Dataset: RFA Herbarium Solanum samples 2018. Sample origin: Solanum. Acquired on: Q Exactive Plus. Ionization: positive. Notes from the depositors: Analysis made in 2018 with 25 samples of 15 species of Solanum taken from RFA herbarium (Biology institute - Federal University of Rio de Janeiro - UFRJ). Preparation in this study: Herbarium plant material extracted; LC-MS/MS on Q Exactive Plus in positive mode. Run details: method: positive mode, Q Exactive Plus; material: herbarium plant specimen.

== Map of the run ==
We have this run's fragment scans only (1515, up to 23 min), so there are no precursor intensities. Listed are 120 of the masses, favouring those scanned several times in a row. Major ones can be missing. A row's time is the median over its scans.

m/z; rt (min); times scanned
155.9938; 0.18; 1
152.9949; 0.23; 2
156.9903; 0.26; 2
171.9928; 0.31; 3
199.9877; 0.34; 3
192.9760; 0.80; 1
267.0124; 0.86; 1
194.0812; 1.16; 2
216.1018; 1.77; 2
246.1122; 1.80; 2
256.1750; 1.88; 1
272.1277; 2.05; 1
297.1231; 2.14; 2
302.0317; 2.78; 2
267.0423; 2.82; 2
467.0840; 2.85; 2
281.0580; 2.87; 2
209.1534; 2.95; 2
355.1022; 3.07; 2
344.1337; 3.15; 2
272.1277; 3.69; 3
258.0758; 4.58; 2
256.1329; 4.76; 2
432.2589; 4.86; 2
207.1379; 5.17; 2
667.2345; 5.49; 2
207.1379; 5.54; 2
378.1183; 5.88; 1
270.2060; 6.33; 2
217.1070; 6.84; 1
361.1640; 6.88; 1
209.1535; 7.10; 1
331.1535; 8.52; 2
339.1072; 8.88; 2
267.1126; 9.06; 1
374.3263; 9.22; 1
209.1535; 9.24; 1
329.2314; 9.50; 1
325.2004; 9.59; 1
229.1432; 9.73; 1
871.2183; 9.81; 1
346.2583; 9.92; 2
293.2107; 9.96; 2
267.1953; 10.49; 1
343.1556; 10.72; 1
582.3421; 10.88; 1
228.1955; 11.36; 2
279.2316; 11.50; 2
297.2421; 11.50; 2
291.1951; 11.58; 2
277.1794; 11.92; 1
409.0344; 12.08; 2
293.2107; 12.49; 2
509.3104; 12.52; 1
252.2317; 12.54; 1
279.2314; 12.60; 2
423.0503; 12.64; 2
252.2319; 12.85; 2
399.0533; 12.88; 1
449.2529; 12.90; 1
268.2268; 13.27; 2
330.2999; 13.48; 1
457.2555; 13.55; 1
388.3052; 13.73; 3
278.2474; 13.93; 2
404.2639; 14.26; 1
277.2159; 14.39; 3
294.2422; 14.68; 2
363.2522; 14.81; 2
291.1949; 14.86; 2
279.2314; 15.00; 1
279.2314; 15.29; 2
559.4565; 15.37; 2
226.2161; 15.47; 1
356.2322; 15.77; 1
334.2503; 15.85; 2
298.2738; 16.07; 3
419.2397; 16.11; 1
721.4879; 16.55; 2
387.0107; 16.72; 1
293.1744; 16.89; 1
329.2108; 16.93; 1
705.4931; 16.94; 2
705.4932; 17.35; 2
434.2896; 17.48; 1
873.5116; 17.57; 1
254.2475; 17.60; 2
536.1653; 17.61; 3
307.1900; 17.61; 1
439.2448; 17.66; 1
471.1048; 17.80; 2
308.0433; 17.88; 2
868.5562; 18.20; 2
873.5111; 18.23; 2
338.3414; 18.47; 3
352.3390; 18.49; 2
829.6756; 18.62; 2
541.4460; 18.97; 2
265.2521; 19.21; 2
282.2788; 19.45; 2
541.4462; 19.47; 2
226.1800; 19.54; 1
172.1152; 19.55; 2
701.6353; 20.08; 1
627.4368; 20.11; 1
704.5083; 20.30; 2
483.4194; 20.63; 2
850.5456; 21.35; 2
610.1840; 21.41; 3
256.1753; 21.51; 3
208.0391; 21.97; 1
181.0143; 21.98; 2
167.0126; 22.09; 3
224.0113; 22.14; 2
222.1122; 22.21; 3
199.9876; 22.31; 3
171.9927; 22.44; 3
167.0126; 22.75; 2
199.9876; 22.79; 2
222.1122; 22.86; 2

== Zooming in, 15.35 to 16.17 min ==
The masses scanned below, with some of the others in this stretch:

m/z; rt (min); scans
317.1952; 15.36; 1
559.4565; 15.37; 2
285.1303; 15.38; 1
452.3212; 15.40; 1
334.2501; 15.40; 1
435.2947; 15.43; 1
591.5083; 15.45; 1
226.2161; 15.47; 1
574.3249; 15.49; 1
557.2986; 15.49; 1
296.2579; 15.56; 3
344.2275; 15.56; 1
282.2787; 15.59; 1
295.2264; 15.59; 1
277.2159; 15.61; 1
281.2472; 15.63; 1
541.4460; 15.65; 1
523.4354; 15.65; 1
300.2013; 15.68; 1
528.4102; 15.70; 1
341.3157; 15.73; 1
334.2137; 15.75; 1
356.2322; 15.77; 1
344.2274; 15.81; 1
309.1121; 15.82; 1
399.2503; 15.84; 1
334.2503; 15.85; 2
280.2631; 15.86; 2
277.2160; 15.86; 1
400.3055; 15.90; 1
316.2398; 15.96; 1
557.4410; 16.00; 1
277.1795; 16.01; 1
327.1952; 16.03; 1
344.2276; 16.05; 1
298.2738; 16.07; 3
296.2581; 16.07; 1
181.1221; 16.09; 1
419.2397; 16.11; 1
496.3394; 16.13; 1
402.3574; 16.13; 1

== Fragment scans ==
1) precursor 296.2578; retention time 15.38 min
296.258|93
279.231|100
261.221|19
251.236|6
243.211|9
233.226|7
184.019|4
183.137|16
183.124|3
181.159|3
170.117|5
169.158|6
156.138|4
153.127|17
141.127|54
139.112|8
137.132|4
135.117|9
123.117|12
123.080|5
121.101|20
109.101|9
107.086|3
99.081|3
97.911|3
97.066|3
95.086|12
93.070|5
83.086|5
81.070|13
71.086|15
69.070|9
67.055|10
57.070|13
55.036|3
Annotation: The ion is C18H34NO2+. (p = 1.00). Class: Fatty Acyls.
Assigned peaks: 57.070 C4H9+ | 67.055 C5H7+ | 69.070 C5H9+ | 71.086 C5H11+ | 81.070 C6H9+ | 83.086 C6H11+ | 93.070 C7H9+ | 95.086 C7H11+ | 109.101 C8H13+ | 121.101 C9H13+ | 123.080 C8H11O+ | 123.117 C9H15+ | 135.117 C10H15+ | 139.112 C9H15O+ | 141.127 C9H17O+ | 153.127 C10H17O+ | 156.138 C9H18NO+ | 169.158 C11H21O+ | 170.117 C9H16NO2+ | 183.137 C11H19O2+ | 233.226 C17H29+ (loss of CH5NO2) | 243.211 C18H27+ (loss of 2 H2O + NH3) | 251.236 C17H31O+ (loss of CH3NO) | 261.221 C18H29O+ (loss of H2O + NH3) | 279.231 C18H31O2+ (loss of NH3) | 296.258 C18H34NO2+ (precursor)

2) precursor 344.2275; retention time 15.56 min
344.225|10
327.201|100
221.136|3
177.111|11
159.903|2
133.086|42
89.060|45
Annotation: heptaethylene glycol, OCCOCCOCCOCCOCCOCCOCCO; C14H30O8, [M+NH4]+. No standard was run. (p = 0.93).
Possible structures for C14H30O8 [M+NH4]+ (probability): heptaethylene glycol, OCCOCCOCCOCCOCCOCCOCCO 93% | not listed 7%
Assigned peaks: 89.060 C4H9O2+ from *CCOCCO | 133.086 C6H13O3+ from *CCOCCOCCO | 177.111 C8H17O4+ from *CCOCCOCCOCCO | 327.201 C14H31O8+ (loss of NH3) | 344.225 C14H34NO8+ (precursor)

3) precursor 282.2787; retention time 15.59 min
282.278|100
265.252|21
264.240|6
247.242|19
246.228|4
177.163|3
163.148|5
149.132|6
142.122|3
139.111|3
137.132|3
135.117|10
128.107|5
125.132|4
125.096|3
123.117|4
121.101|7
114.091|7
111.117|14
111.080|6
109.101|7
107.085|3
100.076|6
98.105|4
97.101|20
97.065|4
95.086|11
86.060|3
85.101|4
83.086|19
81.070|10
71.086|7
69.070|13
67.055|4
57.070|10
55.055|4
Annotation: Tentatively the lipid FA 18:1 amide (C18H35NO, [M+H]+). (p = 0.51).
Assigned peaks: 55.055 C4H7+ | 57.070 C4H9+ | 67.055 C5H7+ | 69.070 C5H9+ | 71.086 C5H11+ | 81.070 C6H9+ | 83.086 C6H11+ | 85.101 C6H13+ | 86.060 C4H8NO+ | 95.086 C7H11+ | 97.065 C6H9O+ | 97.101 C7H13+ | 100.076 C5H10NO+ | 107.085 C8H11+ | 109.101 C8H13+ | 111.080 C7H11O+ | 111.117 C8H15+ | 114.091 C6H12NO+ | 121.101 C9H13+ | 123.117 C9H15+ | 125.096 C8H13O+ | 125.132 C9H17+ | 128.107 C7H14NO+ | 135.117 C10H15+ | 137.132 C10H17+ | 139.111 C9H15O+ | 142.122 C8H16NO+ | 149.132 C11H17+ | 247.242 C18H31+ (loss of H2O + NH3) | 265.252 C18H33O+ (loss of NH3) | 282.278 C18H36NO+ (precursor)

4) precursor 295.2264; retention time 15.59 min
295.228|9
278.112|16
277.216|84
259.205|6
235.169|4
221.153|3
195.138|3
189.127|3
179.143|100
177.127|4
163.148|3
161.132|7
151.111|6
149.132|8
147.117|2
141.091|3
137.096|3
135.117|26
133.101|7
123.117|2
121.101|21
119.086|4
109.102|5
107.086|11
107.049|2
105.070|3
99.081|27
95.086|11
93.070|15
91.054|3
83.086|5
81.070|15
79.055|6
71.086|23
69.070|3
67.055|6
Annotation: C18H31O3+; most likely C18H30O3 as [M+H]+. No structure assigned. (p = 0.91).
Assigned peaks: 67.055 C5H7+ | 71.086 C5H11+ | 79.055 C6H7+ | 81.070 C6H9+ | 83.086 C6H11+ | 93.070 C7H9+ | 95.086 C7H11+ | 99.081 C6H11O+ | 107.086 C8H11+ | 109.102 C8H13+ | 119.086 C9H11+ | 121.101 C9H13+ | 133.101 C10H13+ | 135.117 C10H15+ | 149.132 C11H17+ | 151.111 C10H15O+ | 161.132 C12H17+ | 179.143 C12H19O+ | 235.169 C15H23O2+ (loss of C3H8O) | 259.205 C18H27O+ (loss of 2 H2O) | 277.216 C18H29O2+ (loss of H2O) | 295.228 C18H31O3+ (precursor)

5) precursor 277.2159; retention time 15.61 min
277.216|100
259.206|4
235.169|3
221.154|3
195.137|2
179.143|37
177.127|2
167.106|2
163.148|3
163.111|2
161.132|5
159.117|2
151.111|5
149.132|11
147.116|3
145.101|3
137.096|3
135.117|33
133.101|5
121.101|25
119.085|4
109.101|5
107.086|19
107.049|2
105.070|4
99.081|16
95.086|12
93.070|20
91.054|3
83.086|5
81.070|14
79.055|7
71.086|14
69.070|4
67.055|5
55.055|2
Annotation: Appears at about the same time as scan 4, and the two masses fit one molecule, C18H30O3, as [M+H]+ there and [M+H-H2O]+ here. So this ion is probably C18H29O2+.
Assigned peaks: 55.055 C4H7+ | 67.055 C5H7+ | 69.070 C5H9+ | 71.086 C5H11+ | 79.055 C6H7+ | 81.070 C6H9+ | 83.086 C6H11+ | 91.054 C7H7+ | 93.070 C7H9+ | 95.086 C7H11+ | 99.081 C6H11O+ | 105.070 C8H9+ | 107.049 C7H7O+ | 107.086 C8H11+ | 109.101 C8H13+ | 119.085 C9H11+ | 121.101 C9H13+ | 133.101 C10H13+ | 135.117 C10H15+ | 137.096 C9H13O+ | 145.101 C11H13+ | 147.116 C11H15+ | 149.132 C11H17+ | 151.111 C10H15O+ | 159.117 C12H15+ | 161.132 C12H17+ | 163.111 C11H15O+ | 163.148 C12H19+ | 167.106 C10H15O2+ | 177.127 C12H17O+ | 179.143 C12H19O+ (loss of C6H10O) | 195.137 C12H19O2+ (loss of C6H10) | 221.154 C14H21O2+ (loss of C4H8) | 235.169 C15H23O2+ (loss of C3H6) | 259.206 C18H27O+ (loss of H2O) | 277.216 C18H29O2+ (precursor)

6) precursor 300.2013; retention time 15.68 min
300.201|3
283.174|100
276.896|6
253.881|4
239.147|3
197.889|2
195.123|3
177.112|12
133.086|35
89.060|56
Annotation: Hexaethylene glycol, OCCOCCOCCOCCOCCOCCO; C12H26O7, [M+NH4]+. No standard was run. (p = 0.93).
Possible structures for C12H26O7 [M+NH4]+ (probability): Hexaethylene glycol, OCCOCCOCCOCCOCCOCCO 93% | not listed 7%
Assigned peaks: 89.060 C4H9O2+ from *CCOCCO | 133.086 C6H13O3+ from *CCOCCOCCO | 283.174 C12H27O7+ (loss of NH3) | 300.201 C12H30NO7+ (precursor)

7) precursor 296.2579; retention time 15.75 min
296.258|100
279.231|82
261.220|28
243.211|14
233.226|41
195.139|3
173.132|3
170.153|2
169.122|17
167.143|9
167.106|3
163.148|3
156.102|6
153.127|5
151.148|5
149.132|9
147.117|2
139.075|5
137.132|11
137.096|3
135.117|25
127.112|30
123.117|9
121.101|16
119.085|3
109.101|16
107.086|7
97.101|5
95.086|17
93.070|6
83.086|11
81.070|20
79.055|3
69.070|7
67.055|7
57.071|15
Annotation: The ion is C18H34NO2+. (p = 1.00).
Assigned peaks: 57.071 C4H9+ | 67.055 C5H7+ | 69.070 C5H9+ | 81.070 C6H9+ | 83.086 C6H11+ | 93.070 C7H9+ | 95.086 C7H11+ | 97.101 C7H13+ | 107.086 C8H11+ | 109.101 C8H13+ | 119.085 C9H11+ | 121.101 C9H13+ | 123.117 C9H15+ | 127.112 C8H15O+ | 135.117 C10H15+ | 137.132 C10H17+ | 139.075 C8H11O2+ | 149.132 C11H17+ | 151.148 C11H19+ | 153.127 C10H17O+ | 156.102 C8H14NO2+ | 163.148 C12H19+ | 167.143 C11H19O+ | 169.122 C10H17O2+ | 233.226 C17H29+ (loss of CH5NO2) | 243.211 C18H27+ (loss of 2 H2O + NH3) | 261.220 C18H29O+ (loss of H2O + NH3) | 279.231 C18H31O2+ (loss of NH3) | 296.258 C18H34NO2+ (precursor)

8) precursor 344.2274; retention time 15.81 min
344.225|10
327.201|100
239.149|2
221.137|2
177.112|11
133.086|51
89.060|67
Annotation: heptaethylene glycol, OCCOCCOCCOCCOCCOCCOCCO; C14H30O8, [M+NH4]+. No standard was run. (p = 0.94). Class: Organooxygen compounds.
Possible structures for C14H30O8 [M+NH4]+ (probability): heptaethylene glycol, OCCOCCOCCOCCOCCOCCOCCO 94% | not listed 6%
Assigned peaks: 89.060 C4H9O2+ from *CCOCCO | 133.086 C6H13O3+ from *CCOCCOCCO | 177.112 C8H17O4+ from *CCOCCOCCOCCO | 327.201 C14H31O8+ (loss of NH3) | 344.225 C14H34NO8+ (precursor)

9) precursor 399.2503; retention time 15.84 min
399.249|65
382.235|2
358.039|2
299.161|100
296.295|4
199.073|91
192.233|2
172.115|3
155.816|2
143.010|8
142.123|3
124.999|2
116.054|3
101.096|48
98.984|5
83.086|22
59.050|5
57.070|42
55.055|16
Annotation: Tri(butoxyethyl)phosphate, CCCCOCCOP(=O)(OCCOCCCC)OCCOCCCC; C18H39O7P, [M+H]+. No standard was run. (p = 0.96).
Possible structures for C18H39O7P [M+H]+ (probability): Tri(butoxyethyl)phosphate, CCCCOCCOP(=O)(OCCOCCCC)OCCOCCCC 96% | not listed 4%
Assigned peaks: 55.055 C4H7+ | 57.070 C4H9+ from *CCCC | 59.050 C3H7O+ | 83.086 C6H11+ | 98.984 H4O4P+ | 101.096 C6H13O+ from *CCOCCCC | 143.010 C2H8O5P+ | 199.073 C6H16O5P+ | 299.161 C12H28O6P+ from *OP(=O)(OCCOCCCC)OCCOCCCC | 399.249 C18H40O7P+ (precursor)

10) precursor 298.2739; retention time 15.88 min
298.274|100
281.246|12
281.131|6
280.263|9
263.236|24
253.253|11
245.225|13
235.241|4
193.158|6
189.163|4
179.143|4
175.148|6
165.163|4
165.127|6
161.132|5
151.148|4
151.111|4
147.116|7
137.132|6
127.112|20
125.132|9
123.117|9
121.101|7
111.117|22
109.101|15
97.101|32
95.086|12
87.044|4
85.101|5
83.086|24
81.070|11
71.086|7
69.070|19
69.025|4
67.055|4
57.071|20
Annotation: The ion is C18H36NO2+. (p = 1.00).
Assigned peaks: 57.071 C4H9+ | 67.055 C5H7+ | 69.070 C5H9+ | 71.086 C5H11+ | 81.070 C6H9+ | 83.086 C6H11+ | 85.101 C6H13+ | 87.044 C4H7O2+ | 95.086 C7H11+ | 97.101 C7H13+ | 109.101 C8H13+ | 111.117 C8H15+ | 121.101 C9H13+ | 123.117 C9H15+ | 125.132 C9H17+ | 127.112 C8H15O+ | 137.132 C10H17+ | 147.116 C11H15+ | 151.111 C10H15O+ | 151.148 C11H19+ | 161.132 C12H17+ | 165.163 C12H21+ | 235.241 C17H31+ (loss of CH5NO2) | 245.225 C18H29+ (loss of 2 H2O + NH3) | 253.253 C17H33O+ (loss of CH3NO) | 263.236 C18H31O+ (loss of H2O + NH3) | 280.263 C18H34NO+ (loss of H2O) | 298.274 C18H36NO2+ (precursor)

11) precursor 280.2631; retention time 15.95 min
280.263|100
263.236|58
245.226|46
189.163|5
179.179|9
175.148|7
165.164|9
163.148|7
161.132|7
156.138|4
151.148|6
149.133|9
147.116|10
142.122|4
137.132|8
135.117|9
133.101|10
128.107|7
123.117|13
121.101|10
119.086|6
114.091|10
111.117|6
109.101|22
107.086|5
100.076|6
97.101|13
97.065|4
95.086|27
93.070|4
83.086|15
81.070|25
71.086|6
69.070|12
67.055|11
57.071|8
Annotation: The ion is C18H34NO+. (p = 1.00).
Assigned peaks: 57.071 C4H9+ | 67.055 C5H7+ | 69.070 C5H9+ | 71.086 C5H11+ | 81.070 C6H9+ | 83.086 C6H11+ | 93.070 C7H9+ | 95.086 C7H11+ | 97.065 C6H9O+ | 97.101 C7H13+ | 100.076 C5H10NO+ | 107.086 C8H11+ | 109.101 C8H13+ | 111.117 C8H15+ | 114.091 C6H12NO+ | 119.086 C9H11+ | 121.101 C9H13+ | 123.117 C9H15+ | 128.107 C7H14NO+ | 133.101 C10H13+ | 135.117 C10H15+ | 137.132 C10H17+ | 142.122 C8H16NO+ | 147.116 C11H15+ | 149.133 C11H17+ | 151.148 C11H19+ | 156.138 C9H18NO+ | 163.148 C12H19+ | 165.164 C12H21+ | 179.179 C13H23+ | 245.226 C18H29+ (loss of H2O + NH3) | 263.236 C18H31O+ (loss of NH3) | 280.263 C18H34NO+ (precursor)

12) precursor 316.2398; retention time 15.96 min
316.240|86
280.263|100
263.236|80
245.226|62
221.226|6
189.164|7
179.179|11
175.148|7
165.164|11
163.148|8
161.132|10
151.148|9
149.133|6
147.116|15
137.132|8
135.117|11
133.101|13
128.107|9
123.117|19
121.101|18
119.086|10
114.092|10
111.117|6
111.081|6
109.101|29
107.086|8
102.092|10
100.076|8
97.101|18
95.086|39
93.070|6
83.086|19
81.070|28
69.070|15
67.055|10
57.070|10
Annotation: Losses from the precursor: HCl to 280.263. Low-mass fragments fit 165.164 C12H21+, 163.148 C12H19+, 161.132 C12H17+, 151.148 C11H19+, 149.133 C11H17+, 137.132 C10H17+, 135.117 C10H15+, 133.101 C10H13+, 128.107 C7H14NO+, 123.117 C9H15+, 121.101 C9H13+, 119.086 C9H11+, 114.092 C6H12NO+, 111.117 C8H15+, 111.081 C7H11O+, 109.101 C8H13+, 107.086 C8H11+, 102.092 C5H12NO+, 100.076 C5H10NO+, 97.101 C7H13+, 95.086 C7H11+, 93.070 C7H9+, 81.070 C6H9+.

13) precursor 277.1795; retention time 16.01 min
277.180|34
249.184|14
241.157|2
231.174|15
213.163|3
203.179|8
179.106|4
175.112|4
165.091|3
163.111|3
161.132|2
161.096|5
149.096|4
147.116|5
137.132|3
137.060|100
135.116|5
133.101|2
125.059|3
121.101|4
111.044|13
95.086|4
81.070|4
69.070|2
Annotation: The ion is C17H25O3+. (p = 1.00).
Assigned peaks: 81.070 C6H9+ | 111.044 C6H7O2+ | 121.101 C9H13+ | 135.116 C10H15+ | 137.060 C8H9O2+ | 147.116 C11H15+ | 161.096 C11H13O+ | 175.112 C12H15O+ | 203.179 C15H23+ (loss of C2H2O3) | 231.174 C16H23O+ (loss of CH2O2) | 249.184 C16H25O2+ (loss of CO) | 277.180 C17H25O3+ (precursor)

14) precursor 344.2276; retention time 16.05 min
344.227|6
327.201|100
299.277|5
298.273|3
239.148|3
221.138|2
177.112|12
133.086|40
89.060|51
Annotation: heptaethylene glycol, OCCOCCOCCOCCOCCOCCOCCO; C14H30O8, [M+NH4]+. No standard was run. (p = 0.93).
Possible structures for C14H30O8 [M+NH4]+ (probability): heptaethylene glycol, OCCOCCOCCOCCOCCOCCOCCO 93% | not listed 7%
Assigned peaks: 89.060 C4H9O2+ from *CCOCCO | 133.086 C6H13O3+ from *CCOCCOCCO | 177.112 C8H17O4+ from *CCOCCOCCOCCO | 327.201 C14H31O8+ (loss of NH3) | 344.227 C14H34NO8+ (precursor)

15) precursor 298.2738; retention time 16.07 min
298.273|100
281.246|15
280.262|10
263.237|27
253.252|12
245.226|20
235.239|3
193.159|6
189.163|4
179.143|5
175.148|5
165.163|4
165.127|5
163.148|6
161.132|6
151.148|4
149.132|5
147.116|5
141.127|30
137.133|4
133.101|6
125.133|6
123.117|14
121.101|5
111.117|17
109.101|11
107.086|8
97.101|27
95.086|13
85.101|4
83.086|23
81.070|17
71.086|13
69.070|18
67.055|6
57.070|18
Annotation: The ion is C18H36NO2+. (p = 1.00).
Assigned peaks: 57.070 C4H9+ | 67.055 C5H7+ | 69.070 C5H9+ | 71.086 C5H11+ | 81.070 C6H9+ | 83.086 C6H11+ | 85.101 C6H13+ | 95.086 C7H11+ | 97.101 C7H13+ | 107.086 C8H11+ | 109.101 C8H13+ | 111.117 C8H15+ | 121.101 C9H13+ | 123.117 C9H15+ | 125.133 C9H17+ | 133.101 C10H13+ | 137.133 C10H17+ | 141.127 C9H17O+ | 147.116 C11H15+ | 149.132 C11H17+ | 151.148 C11H19+ | 161.132 C12H17+ | 163.148 C12H19+ | 165.163 C12H21+ | 245.226 C18H29+ (loss of 2 H2O + NH3) | 253.252 C17H33O+ (loss of CH3NO) | 263.237 C18H31O+ (loss of H2O + NH3) | 298.273 C18H36NO2+ (precursor)

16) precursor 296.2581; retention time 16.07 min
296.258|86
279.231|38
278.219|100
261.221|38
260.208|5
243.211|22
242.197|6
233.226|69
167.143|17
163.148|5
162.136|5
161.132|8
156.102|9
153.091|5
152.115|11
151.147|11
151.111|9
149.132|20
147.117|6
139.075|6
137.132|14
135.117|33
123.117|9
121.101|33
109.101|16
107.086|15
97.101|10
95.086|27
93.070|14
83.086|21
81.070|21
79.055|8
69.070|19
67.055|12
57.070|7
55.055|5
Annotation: Tentative composition C18H34NO2+. (p = 0.82).
Assigned peaks: 55.055 C4H7+ | 57.070 C4H9+ | 67.055 C5H7+ | 69.070 C5H9+ | 79.055 C6H7+ | 81.070 C6H9+ | 83.086 C6H11+ | 93.070 C7H9+ | 95.086 C7H11+ | 97.101 C7H13+ | 107.086 C8H11+ | 109.101 C8H13+ | 121.101 C9H13+ | 123.117 C9H15+ | 135.117 C10H15+ | 137.132 C10H17+ | 139.075 C8H11O2+ | 147.117 C11H15+ | 149.132 C11H17+ | 151.111 C10H15O+ | 151.147 C11H19+ | 153.091 C9H13O2+ | 156.102 C8H14NO2+ | 161.132 C12H17+ | 163.148 C12H19+ | 167.143 C11H19O+ | 233.226 C17H29+ (loss of CH5NO2) | 243.211 C18H27+ (loss of 2 H2O + NH3) | 261.221 C18H29O+ (loss of H2O + NH3) | 279.231 C18H31O2+ (loss of NH3) | 296.258 C18H34NO2+ (precursor)

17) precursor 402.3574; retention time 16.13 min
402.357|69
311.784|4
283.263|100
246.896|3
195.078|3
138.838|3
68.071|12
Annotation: Tentative composition C23H48NO4+. (p = 0.76).
Assigned peaks: 283.263 C18H35O2+ | 402.357 C23H48NO4+ (precursor)

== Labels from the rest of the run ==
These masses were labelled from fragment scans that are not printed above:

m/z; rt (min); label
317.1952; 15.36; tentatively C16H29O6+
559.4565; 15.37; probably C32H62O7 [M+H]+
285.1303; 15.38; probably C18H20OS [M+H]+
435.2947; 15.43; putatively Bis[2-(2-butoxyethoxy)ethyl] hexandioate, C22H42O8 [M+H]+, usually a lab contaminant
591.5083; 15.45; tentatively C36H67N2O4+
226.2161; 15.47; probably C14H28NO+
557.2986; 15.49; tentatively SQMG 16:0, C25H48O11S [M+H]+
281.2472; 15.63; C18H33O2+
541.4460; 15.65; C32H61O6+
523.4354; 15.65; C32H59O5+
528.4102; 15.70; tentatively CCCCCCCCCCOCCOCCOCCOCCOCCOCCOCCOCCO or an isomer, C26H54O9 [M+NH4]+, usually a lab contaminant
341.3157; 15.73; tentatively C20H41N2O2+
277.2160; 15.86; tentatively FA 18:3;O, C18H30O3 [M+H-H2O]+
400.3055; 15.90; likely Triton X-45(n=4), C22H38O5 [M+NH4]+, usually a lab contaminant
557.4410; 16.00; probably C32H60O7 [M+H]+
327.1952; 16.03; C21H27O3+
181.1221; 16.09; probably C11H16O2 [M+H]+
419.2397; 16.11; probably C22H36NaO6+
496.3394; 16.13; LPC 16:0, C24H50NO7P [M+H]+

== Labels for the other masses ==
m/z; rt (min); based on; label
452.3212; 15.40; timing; probably [M+NH4]+ of the molecule that gives 435.2947 (putatively Bis[2-(2-butoxyethoxy)ethyl] hexandioate), usually a lab contaminant
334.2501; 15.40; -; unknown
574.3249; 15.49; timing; probably [M+NH4]+ of the molecule that gives 557.2986 (tentatively SQMG 16:0)
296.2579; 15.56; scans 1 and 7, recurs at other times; C18H34NO2+ (perhaps background, or a peak's tail)
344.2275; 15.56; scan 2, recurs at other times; heptaethylene glycol, C14H30O8 [M+NH4]+, usually a lab contaminant (perhaps background, or a peak's tail)
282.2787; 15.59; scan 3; tentatively FA 18:1 amide, C18H35NO [M+H]+, usually a lab contaminant
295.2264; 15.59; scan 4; probably C18H30O3 [M+H]+
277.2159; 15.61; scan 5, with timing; probably [M+H-H2O]+ of the molecule that gives 295.2264 (C18H30O3)
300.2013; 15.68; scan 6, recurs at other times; Hexaethylene glycol, C12H26O7 [M+NH4]+, usually a lab contaminant (perhaps background, or a peak's tail)
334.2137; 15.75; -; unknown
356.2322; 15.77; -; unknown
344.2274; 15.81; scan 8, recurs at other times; heptaethylene glycol, C14H30O8 [M+NH4]+, usually a lab contaminant (perhaps background, or a peak's tail)
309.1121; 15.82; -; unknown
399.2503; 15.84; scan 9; Tri(butoxyethyl)phosphate, C18H39O7P [M+H]+, usually a lab contaminant
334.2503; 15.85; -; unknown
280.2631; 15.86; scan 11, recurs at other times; C18H34NO+ (perhaps background, or a peak's tail)
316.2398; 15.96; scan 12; unknown
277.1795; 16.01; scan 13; C17H25O3+
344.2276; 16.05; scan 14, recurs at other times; heptaethylene glycol, C14H30O8 [M+NH4]+, usually a lab contaminant (perhaps background, or a peak's tail)
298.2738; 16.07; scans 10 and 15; C18H36NO2+
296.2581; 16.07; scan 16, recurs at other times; tentatively C18H34NO2+ (perhaps background, or a peak's tail)
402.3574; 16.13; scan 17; tentatively C23H48NO4+

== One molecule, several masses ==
- At 15.43 min, 2 masses probably come from one molecule, putatively Bis[2-(2-butoxyethoxy)ethyl] hexandioate (C22H42O8), usually a lab contaminant: 435.2947 [M+H]+ and 452.3212 [M+NH4]+.
- At 15.49 min, 2 masses probably come from one molecule, tentatively SQMG 16:0 (C25H48O11S): 557.2986 [M+H]+ and 574.3249 [M+NH4]+.
- At 15.59 min, 2 masses probably come from one molecule, C18H30O3: 295.2264 [M+H]+ and 277.2159 [M+H-H2O]+.